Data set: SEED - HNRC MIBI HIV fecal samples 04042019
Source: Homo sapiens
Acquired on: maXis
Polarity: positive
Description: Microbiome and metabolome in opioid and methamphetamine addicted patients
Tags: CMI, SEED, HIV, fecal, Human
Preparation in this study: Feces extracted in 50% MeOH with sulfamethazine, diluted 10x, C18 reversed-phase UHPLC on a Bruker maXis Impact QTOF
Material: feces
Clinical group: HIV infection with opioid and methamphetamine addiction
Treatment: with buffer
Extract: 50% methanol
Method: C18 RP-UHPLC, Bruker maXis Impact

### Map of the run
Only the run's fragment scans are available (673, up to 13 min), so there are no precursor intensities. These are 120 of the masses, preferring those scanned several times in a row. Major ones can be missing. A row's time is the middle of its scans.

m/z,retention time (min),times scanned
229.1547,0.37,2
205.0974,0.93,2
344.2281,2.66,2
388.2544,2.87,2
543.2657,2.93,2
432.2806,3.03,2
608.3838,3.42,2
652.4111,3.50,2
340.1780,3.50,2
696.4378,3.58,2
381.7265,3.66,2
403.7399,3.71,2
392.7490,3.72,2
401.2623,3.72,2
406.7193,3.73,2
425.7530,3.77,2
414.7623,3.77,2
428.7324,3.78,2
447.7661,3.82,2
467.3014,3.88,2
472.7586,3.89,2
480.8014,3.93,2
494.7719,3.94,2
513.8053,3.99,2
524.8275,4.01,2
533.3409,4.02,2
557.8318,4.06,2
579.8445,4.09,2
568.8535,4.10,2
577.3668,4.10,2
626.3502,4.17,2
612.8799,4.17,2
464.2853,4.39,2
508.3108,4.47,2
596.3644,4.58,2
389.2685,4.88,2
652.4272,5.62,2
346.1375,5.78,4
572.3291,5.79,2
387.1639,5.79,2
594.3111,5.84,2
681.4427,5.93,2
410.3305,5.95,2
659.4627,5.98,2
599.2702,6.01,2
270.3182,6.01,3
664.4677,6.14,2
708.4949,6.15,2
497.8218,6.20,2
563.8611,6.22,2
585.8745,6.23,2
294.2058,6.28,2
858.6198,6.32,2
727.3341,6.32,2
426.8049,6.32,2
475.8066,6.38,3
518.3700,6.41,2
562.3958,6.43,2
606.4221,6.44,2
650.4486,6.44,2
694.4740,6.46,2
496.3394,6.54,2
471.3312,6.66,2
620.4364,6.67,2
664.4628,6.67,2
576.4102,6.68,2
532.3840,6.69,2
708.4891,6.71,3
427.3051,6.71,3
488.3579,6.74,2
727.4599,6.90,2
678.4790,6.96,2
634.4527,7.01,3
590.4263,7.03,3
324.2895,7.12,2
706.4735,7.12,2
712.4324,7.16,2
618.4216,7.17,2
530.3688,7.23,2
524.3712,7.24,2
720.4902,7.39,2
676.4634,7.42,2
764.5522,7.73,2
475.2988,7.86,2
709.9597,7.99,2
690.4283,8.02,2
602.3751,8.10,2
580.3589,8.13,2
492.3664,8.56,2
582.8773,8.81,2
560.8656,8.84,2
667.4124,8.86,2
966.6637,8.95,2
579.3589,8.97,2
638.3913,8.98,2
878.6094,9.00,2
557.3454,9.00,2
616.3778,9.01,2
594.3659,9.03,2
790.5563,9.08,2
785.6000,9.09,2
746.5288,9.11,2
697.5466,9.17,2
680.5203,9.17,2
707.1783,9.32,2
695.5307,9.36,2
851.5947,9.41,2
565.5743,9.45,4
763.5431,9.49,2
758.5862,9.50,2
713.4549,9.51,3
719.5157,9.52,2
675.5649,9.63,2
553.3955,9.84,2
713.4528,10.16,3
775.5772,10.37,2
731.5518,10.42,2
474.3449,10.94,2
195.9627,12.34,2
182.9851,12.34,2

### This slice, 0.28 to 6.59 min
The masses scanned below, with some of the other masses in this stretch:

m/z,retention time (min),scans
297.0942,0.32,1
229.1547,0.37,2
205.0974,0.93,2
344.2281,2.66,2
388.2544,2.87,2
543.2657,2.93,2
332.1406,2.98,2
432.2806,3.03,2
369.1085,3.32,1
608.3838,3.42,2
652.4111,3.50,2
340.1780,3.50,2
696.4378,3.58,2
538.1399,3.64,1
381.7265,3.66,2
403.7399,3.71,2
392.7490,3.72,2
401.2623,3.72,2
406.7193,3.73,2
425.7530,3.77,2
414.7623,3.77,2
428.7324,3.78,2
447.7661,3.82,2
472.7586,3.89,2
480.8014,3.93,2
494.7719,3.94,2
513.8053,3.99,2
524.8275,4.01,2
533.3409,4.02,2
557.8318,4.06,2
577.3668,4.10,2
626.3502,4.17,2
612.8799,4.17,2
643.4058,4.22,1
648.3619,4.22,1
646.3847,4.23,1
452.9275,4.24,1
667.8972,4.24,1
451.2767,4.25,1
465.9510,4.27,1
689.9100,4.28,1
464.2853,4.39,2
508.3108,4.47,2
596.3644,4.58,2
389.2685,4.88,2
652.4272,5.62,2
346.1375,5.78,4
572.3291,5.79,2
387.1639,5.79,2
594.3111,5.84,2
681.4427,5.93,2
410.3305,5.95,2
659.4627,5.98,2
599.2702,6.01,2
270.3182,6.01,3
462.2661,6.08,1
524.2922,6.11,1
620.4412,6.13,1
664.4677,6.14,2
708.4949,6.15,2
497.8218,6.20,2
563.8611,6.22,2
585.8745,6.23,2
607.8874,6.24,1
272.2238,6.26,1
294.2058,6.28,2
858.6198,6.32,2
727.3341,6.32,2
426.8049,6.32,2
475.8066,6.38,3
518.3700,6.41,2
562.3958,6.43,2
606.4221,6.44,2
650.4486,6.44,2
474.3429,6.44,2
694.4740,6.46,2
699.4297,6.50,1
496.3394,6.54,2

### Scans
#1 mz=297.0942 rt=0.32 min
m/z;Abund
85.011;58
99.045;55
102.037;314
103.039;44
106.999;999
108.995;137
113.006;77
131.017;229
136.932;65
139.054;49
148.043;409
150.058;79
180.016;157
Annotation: Level 3: C10H20N2O4S2 | [M+H]+ | Penicillamine disulfide or isomer | CC(C)(SSC(C)(C)C(N)C(=O)O)C(N)C(=O)O. Class: Organic acids and derivatives > Carboxylic acids and derivatives.
Peak formulas, by exact mass: m/z 102.037 C4H8NS+; m/z 106.999 C3H7S2+; m/z 113.006 C5H5OS+; m/z 131.017 C5H7O2S+; m/z 148.043 C5H10NO2S+; m/z 150.058 C5H12NO2S+

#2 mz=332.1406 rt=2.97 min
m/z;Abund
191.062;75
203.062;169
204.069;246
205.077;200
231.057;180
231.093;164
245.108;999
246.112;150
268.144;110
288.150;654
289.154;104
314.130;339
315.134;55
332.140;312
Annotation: Ion C17H19FN3O3+, likely [M+H]+ of C17H18FN3O3; structure open.
Peak formulas, by exact mass: m/z 191.062 C10H8FN2O+; m/z 231.057 C12H8FN2O2+; m/z 268.144 C16H18N3O+ (loss of CHFO2); m/z 288.150 C16H19FN3O+ (loss of CO2); m/z 314.130 C17H17FN3O2+ (loss of H2O); m/z 332.140 C17H19FN3O3+ (precursor)

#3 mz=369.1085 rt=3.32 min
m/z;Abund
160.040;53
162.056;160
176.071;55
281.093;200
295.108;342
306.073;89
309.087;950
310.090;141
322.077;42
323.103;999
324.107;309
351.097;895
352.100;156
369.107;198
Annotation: Ion formula probably C19H17N2O6+.
Peak formulas, by exact mass: m/z 160.040 C9H6NO2+; m/z 162.056 C9H8NO2+; m/z 176.071 C10H10NO2+; m/z 281.093 C16H13N2O3+ (loss of C3H4O3); m/z 295.108 C17H15N2O3+ (loss of C2H2O3); m/z 309.087 C17H13N2O4+ (loss of C2H4O2); m/z 323.103 C18H15N2O4+ (loss of CH2O2); m/z 369.107 C19H17N2O6+ (precursor)
Candidates for C19H16N2O6 [M+H]+, with the chance of each: CCc1cc(-c2n[nH]c(C(=O)O)c2-c2ccc3c(c2)OCO3)c(O)cc1O: 0.18; CC(=O)c1c2c(c3oc(=O)cc(C)c3c1O)C(c1cnn(C)c1)CC(=O)O2: 0.07; O=C(O)COc1ccc(-c2n[nH]cc2-c2ccc3c(c2)OCCO3)c(O)c1: 0.04; CC(=O)c1c2c(c3oc(=O)cc(C)c3c1O)C(c1ccnn1C)CC(=O)O2: 0.03; something else: 0.68

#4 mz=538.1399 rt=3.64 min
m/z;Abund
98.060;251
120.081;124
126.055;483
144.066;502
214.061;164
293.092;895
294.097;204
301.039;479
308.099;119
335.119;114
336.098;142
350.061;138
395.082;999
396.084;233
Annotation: Fragments with one fitting formula: 144.066 C6H10NO3+, 120.081 C8H10N+.

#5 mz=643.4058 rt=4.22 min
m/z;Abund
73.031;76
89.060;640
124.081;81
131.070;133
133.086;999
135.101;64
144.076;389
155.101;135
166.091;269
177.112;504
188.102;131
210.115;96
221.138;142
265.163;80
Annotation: Fragments with one fitting formula: 144.076 C5H10N3O2+, 89.060 C4H9O2+. Commonly read as 89.060 (polyethylene glycol unit), though other structures fit.

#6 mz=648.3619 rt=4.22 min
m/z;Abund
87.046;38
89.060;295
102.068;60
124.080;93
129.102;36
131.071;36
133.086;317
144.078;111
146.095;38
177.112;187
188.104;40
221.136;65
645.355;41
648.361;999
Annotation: Fragments with one fitting formula: 131.071 C6H11O3+, 89.060 C4H9O2+. Commonly read as 89.060 (polyethylene glycol unit), though other structures fit.

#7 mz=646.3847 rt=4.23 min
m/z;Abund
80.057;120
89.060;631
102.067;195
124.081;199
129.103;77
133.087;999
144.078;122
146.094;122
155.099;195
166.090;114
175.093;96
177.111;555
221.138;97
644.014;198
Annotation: Fragments with one fitting formula: 129.103 C6H13N2O+, 89.060 C4H9O2+. Commonly read as 89.060 (polyethylene glycol unit), though other structures fit.

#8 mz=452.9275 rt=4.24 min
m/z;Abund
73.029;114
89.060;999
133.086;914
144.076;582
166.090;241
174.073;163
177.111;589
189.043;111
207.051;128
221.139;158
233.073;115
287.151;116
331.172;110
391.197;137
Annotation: Fragments with one fitting formula: 89.060 C4H9O2+, 73.029 C3H5O2+. Commonly read as 89.060 (polyethylene glycol unit), though other structures fit.

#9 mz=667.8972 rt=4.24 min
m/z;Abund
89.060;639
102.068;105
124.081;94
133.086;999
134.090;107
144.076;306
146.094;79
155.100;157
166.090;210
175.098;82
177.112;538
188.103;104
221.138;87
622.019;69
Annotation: Fragments with one fitting formula: 89.060 C4H9O2+. Commonly read as 89.060 (polyethylene glycol unit), though other structures fit.

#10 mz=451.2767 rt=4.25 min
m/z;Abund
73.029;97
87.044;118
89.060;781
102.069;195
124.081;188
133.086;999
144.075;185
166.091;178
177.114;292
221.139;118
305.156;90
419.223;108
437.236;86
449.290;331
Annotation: Fragments with one fitting formula: 89.060 C4H9O2+, 87.044 C4H7O2+, 73.029 C3H5O2+. Commonly read as 89.060 (polyethylene glycol unit), though other structures fit.

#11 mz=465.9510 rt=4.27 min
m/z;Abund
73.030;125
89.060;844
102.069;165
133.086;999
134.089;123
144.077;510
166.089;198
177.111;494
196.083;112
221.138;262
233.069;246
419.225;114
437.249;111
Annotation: Fragments with one fitting formula: 144.077 C5H10N3O2+, 89.060 C4H9O2+. Commonly read as 89.060 (polyethylene glycol unit), though other structures fit.

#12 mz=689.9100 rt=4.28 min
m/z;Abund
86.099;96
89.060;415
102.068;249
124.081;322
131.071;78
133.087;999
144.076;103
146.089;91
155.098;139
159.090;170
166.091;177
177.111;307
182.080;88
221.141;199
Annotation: Fragments with one fitting formula: 131.071 C6H11O3+, 89.060 C4H9O2+. Commonly read as 89.060 (polyethylene glycol unit), though other structures fit.

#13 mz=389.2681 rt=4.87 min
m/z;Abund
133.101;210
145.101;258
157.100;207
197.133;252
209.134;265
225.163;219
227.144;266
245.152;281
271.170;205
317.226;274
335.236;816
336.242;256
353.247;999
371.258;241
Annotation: [M+H-2H2O]+, C24H40O6, C1(O)CC2C(C(O)C(O)C3CC(O)CCC32C)C2CCC(C(C)CCC(=O)O)C12C, 3alpha,6beta,7beta,12alpha-Tetrahydroxy-5beta-cholan-24-oic Acid [level 2] Could also be 1beta-Hydroxycholic acid (CC(CCC(=O)O)C1CCC2C3C(O)CC4CC(O)CC(O)C4(C)C3CC(O)C12C).
Peak formulas, by exact mass: m/z 197.133 C15H17+; m/z 209.134 C16H17+; m/z 225.163 C17H21+; m/z 227.144 C16H19O+; m/z 271.170 C18H23O2+; m/z 317.226 C24H29+; m/z 335.236 C24H31O+ (loss of 3 H2O); m/z 371.258 C24H35O3+ (loss of H2O)

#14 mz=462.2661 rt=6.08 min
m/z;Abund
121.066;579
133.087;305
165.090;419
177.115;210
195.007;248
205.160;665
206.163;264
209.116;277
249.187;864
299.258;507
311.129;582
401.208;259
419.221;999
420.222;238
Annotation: Fragments with one fitting formula: 121.066 C8H9O+.

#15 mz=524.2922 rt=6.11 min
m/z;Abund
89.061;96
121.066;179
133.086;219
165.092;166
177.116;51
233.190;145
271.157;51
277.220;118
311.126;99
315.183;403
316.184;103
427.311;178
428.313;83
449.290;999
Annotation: Ion C24H46NO9S+, likely [M+NH4]+ of C24H42O9S; structure open.

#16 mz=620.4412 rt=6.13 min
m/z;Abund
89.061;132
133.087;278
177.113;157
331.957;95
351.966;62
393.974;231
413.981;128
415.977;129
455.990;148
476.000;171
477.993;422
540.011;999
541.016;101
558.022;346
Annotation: Fragments with one fitting formula: 89.061 C4H9O2+.

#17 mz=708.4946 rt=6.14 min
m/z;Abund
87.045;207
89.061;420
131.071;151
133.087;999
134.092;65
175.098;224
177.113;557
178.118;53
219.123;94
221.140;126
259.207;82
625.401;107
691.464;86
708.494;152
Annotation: Fragments with one fitting formula: 131.071 C6H11O3+.

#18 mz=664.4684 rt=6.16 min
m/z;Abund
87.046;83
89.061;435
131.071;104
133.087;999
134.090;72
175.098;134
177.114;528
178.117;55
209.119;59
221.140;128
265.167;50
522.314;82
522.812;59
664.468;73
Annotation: Ion formula probably C34H66NO11+.
Peak formulas, by exact mass: m/z 89.061 C4H9O2+; m/z 131.071 C6H11O3+; m/z 209.119 C12H17O3+; m/z 221.140 C10H21O5+; m/z 265.167 C12H25O6+; m/z 664.468 C34H66NO11+ (precursor)
Candidates for C34H62O11 [M+NH4]+, with the chance of each: Oxtoxynol-10, CC(C)(C)CC(C)(C)c1ccc(OCCOCCOCCOCCOCCOCCOCCOCCOCCOCCO)cc1: 0.35; CCCCCCCCc1ccc(OCCOCCOCCOCCOCCOCCOCCOCCOCCOCCO)cc1: 0.08; CCCCCCCCc1ccccc1OCCOCCOCCOCCOCCOCCOCCOCCOCCOCCO: 0.06; CC(C)(C)c1ccc(OCCOCCOCCOCCOCCOCCOCCOCCOCCOCCO)c(C(C)(C)C)c1: 0.06; CCCCCC(C)(C)c1ccc(OCCOCCOCCOCCOCCOCCOCCOCCOCCOCCO)cc1: 0.05; something else: 0.40

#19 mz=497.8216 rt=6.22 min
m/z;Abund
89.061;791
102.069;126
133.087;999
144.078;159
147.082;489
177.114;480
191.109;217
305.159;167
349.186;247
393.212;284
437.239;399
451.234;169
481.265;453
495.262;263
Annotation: Fragments with one fitting formula: 89.061 C4H9O2+. Commonly read as 89.061 (polyethylene glycol unit), though other structures fit.

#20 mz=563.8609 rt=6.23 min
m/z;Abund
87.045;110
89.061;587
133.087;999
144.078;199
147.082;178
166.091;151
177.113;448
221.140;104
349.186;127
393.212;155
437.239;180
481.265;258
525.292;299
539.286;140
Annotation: Fragments with one fitting formula: 89.061 C4H9O2+, 87.045 C4H7O2+. Commonly read as 89.061 (polyethylene glycol unit), though other structures fit.

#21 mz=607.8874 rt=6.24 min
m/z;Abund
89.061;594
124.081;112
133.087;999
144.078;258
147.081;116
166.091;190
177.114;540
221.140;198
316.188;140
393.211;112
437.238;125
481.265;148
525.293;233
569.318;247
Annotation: Not annotated.

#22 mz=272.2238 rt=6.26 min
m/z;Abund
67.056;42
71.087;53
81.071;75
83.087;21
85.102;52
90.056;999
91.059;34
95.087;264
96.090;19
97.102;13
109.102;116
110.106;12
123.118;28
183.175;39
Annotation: [M+H]+ of C15H29NO3; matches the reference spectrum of CCCCCCCCCCCC(=O)NC(C)C(=O)O. Ambiguous: N-Dodecanoyl-N-methylglycine fits too.
Peak formulas, by exact mass: m/z 81.071 C6H9+; m/z 85.102 C6H13+; m/z 90.056 C3H8NO2+; m/z 95.087 C7H11+; m/z 97.102 C7H13+; m/z 109.102 C8H13+; m/z 123.118 C9H15+; m/z 183.175 C12H23O+ (loss of C3H7NO2)

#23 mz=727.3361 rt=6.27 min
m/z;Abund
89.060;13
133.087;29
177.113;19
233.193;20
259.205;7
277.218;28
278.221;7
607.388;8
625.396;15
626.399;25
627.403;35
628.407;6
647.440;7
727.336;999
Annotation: Fragments with one fitting formula: 89.060 C4H9O2+. Commonly read as 89.060 (polyethylene glycol unit), though other structures fit.

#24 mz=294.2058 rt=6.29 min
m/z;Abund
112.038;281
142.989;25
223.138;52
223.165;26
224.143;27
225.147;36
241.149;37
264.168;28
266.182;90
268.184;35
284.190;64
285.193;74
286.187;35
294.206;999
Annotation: Elutes with scan 22, and the two masses fit one molecule, C15H29NO3, as [M+H]+ there and [M+Na]+ here. Without that clue: Likely N-Dodecanoyl-N-methylglycine, CCCCCCCCCCCC(=O)N(C)CC(=O)O or a close isomer (C15H29NO3, [M+Na]+).

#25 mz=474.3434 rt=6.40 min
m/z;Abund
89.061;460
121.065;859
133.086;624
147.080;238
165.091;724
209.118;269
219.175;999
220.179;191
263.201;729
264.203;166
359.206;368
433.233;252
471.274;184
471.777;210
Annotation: Ion C25H48NO7+, likely [M+NH4]+ of C25H44O7; structure open.
Peak formulas, by exact mass: m/z 121.065 C8H9O+; m/z 147.080 C10H11O+; m/z 165.091 C10H13O2+; m/z 209.118 C12H17O3+; m/z 219.175 C15H23O+; m/z 359.206 C18H31O7+

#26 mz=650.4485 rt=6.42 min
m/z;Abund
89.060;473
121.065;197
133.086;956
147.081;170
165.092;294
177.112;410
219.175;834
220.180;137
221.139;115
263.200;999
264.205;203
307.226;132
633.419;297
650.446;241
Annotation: Tentatively CCCCCCCCOc1ccc(COCCOCCOCCOCCOCCOCCOCCOCCOCCO)cc1 or a related isomer (C33H60O11, [M+NH4]+). Class: Benzene and substituted derivatives.
Peak formulas, by exact mass: m/z 89.060 C4H9O2+; m/z 121.065 C8H9O+; m/z 147.081 C10H11O+; m/z 165.092 C10H13O2+; m/z 219.175 C15H23O+; m/z 221.139 C10H21O5+; m/z 263.200 C17H27O2+; m/z 307.226 C19H31O3+; m/z 650.446 C33H64NO11+ (precursor)

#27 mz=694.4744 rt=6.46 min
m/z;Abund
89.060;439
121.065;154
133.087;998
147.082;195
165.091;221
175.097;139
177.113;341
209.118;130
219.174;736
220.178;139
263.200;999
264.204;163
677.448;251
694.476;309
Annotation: Ion C35H68NO12+, likely [M+NH4]+ of C35H64O12; structure open. Class: Phenol ethers.
Peak formulas, by exact mass: m/z 89.060 C4H9O2+; m/z 121.065 C8H9O+; m/z 165.091 C10H13O2+; m/z 175.097 C8H15O4+; m/z 209.118 C12H17O3+; m/z 219.174 C15H23O+; m/z 263.200 C17H27O2+; m/z 677.448 C35H65O12+ (loss of NH3); m/z 694.476 C35H68NO12+ (precursor)

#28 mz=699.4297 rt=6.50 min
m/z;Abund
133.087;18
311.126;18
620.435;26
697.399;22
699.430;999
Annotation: Comes out with scan 27, and the two masses fit one molecule, C35H64O12, as [M+NH4]+ there and [M+Na]+ here. So this ion is probably C35H64NaO12+.

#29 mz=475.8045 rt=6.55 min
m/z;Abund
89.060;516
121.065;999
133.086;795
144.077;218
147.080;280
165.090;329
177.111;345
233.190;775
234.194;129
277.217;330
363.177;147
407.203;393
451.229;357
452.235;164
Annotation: Fragments with one fitting formula: 144.077 C5H10N3O2+, 89.060 C4H9O2+. Commonly read as 89.060 (polyethylene glycol unit), though other structures fit.

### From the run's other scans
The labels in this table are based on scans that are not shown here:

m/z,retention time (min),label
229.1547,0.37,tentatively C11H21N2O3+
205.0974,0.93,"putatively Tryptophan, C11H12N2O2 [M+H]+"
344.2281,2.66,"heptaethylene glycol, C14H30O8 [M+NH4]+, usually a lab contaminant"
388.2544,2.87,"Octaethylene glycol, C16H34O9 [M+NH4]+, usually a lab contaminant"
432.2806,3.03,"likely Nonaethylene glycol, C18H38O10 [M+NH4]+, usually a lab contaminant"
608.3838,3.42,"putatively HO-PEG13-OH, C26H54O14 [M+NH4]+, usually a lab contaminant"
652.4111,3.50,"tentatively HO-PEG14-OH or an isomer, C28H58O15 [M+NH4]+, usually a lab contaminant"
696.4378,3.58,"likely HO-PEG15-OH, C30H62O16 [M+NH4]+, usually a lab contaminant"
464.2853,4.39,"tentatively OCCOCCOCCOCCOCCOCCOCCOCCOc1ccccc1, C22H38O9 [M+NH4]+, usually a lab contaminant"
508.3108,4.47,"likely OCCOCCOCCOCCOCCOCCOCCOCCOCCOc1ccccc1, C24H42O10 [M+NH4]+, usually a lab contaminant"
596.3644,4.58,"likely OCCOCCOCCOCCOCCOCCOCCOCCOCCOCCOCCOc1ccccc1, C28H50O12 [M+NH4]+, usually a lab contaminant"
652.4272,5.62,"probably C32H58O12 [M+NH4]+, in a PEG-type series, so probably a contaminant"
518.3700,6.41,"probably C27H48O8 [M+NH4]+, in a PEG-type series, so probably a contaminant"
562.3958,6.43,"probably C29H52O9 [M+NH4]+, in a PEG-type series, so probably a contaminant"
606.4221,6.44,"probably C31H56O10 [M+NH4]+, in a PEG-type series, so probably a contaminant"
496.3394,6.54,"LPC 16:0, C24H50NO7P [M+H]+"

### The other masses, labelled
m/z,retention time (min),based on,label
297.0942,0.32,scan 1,"tentatively Penicillamine disulfide or an isomer, C10H20N2O4S2 [M+H]+"
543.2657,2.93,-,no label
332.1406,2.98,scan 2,probably C17H18FN3O3 [M+H]+
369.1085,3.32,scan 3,tentatively C19H17N2O6+
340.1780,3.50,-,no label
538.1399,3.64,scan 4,no label
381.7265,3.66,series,"probably an ethoxylated polymer, in a series 44.026 Da apart in neutral mass"
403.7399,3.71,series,"probably an ethoxylated polymer, in a series 44.026 Da apart in neutral mass"
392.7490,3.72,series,"probably an ethoxylated polymer, in a series 44.026 Da apart in neutral mass"
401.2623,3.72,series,"probably an ethoxylated polymer, in a series 44.026 Da apart in neutral mass"
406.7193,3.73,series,"probably an ethoxylated polymer, in a series 44.026 Da apart in neutral mass"
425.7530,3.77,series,"probably an ethoxylated polymer, in a series 44.026 Da apart in neutral mass"
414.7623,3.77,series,"probably an ethoxylated polymer, in a series 44.026 Da apart in neutral mass"
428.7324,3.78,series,"probably an ethoxylated polymer, in a series 44.026 Da apart in neutral mass"
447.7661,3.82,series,"probably an ethoxylated polymer, in a series 44.026 Da apart in neutral mass"
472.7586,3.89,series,"probably an ethoxylated polymer, in a series 44.026 Da apart in neutral mass"
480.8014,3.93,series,"probably an ethoxylated polymer, in a series 44.026 Da apart in neutral mass"
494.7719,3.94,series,"probably an ethoxylated polymer, in a series 44.026 Da apart in neutral mass"
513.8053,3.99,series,"probably an ethoxylated polymer, in a series 44.026 Da apart in neutral mass"
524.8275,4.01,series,"probably an ethoxylated polymer, in a series 44.026 Da apart in neutral mass"
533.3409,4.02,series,"probably an ethoxylated polymer, in a series 44.026 Da apart in neutral mass"
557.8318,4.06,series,"probably an ethoxylated polymer, in a series 44.026 Da apart in neutral mass"
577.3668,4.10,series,"probably an ethoxylated polymer, in a series 44.026 Da apart in neutral mass"
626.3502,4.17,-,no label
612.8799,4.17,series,"probably an ethoxylated polymer, in a series 44.026 Da apart in neutral mass"
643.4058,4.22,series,"probably an ethoxylated polymer, in a series 44.026 Da apart in neutral mass"
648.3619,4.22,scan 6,no label
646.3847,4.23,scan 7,no label
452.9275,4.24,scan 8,no label
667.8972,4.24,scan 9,no label
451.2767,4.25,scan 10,no label
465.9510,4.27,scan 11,no label
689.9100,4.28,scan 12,no label
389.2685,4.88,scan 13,"putatively 3alpha,6beta,7beta,12alpha-Tetrahydroxy-5beta-cholan-24-oic Acid or an isomer, C24H40O6 [M+H-2H2O]+"
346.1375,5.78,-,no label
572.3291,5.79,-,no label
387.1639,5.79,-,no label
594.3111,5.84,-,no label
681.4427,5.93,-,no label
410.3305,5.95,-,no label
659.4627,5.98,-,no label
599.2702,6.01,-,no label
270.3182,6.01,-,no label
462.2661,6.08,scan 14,no label
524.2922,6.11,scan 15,probably C24H42O9S [M+NH4]+
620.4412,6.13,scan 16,no label
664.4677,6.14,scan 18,tentatively C34H66NO11+
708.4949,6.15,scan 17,no label
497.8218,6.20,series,"probably an ethoxylated polymer, in a series 44.026 Da apart in neutral mass"
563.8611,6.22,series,"probably an ethoxylated polymer, in a series 44.026 Da apart in neutral mass"
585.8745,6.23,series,"probably an ethoxylated polymer, in a series 44.026 Da apart in neutral mass"
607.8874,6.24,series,"probably an ethoxylated polymer, in a series 44.026 Da apart in neutral mass"
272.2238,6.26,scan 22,"putatively CCCCCCCCCCCC(=O)NC(C)C(=O)O or an isomer, C15H29NO3 [M+H]+"
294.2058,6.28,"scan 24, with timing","likely N-Dodecanoyl-N-methylglycine or an isomer, C15H29NO3 [M+Na]+, usually a lab contaminant, though it may just be [M+Na]+ of the molecule that gives 272.2238 (putatively CCCCCCCCCCCC(=O)NC(C)C(=O)O or an isomer)"
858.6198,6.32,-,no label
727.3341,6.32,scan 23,no label
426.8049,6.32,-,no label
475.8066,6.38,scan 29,no label
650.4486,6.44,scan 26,"tentatively CCCCCCCCOc1ccc(COCCOCCOCCOCCOCCOCCOCCOCCOCCO)cc1 or an isomer, C33H60O11 [M+NH4]+, usually a lab contaminant"
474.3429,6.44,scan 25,"probably C25H44O7 [M+NH4]+, in a PEG-type series, so probably a contaminant"
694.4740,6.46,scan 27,"probably C35H64O12 [M+NH4]+, in a PEG-type series, so probably a contaminant"
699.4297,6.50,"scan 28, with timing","probably [M+Na]+ of the molecule that gives 694.4740 (C35H64O12), in a PEG-type series, so probably a contaminant"

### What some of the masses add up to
- At 6.46 min, 2 masses probably come from one molecule, C35H64O12, in a PEG-type series, so probably a contaminant: 694.4740 [M+NH4]+ and 699.4297 [M+Na]+.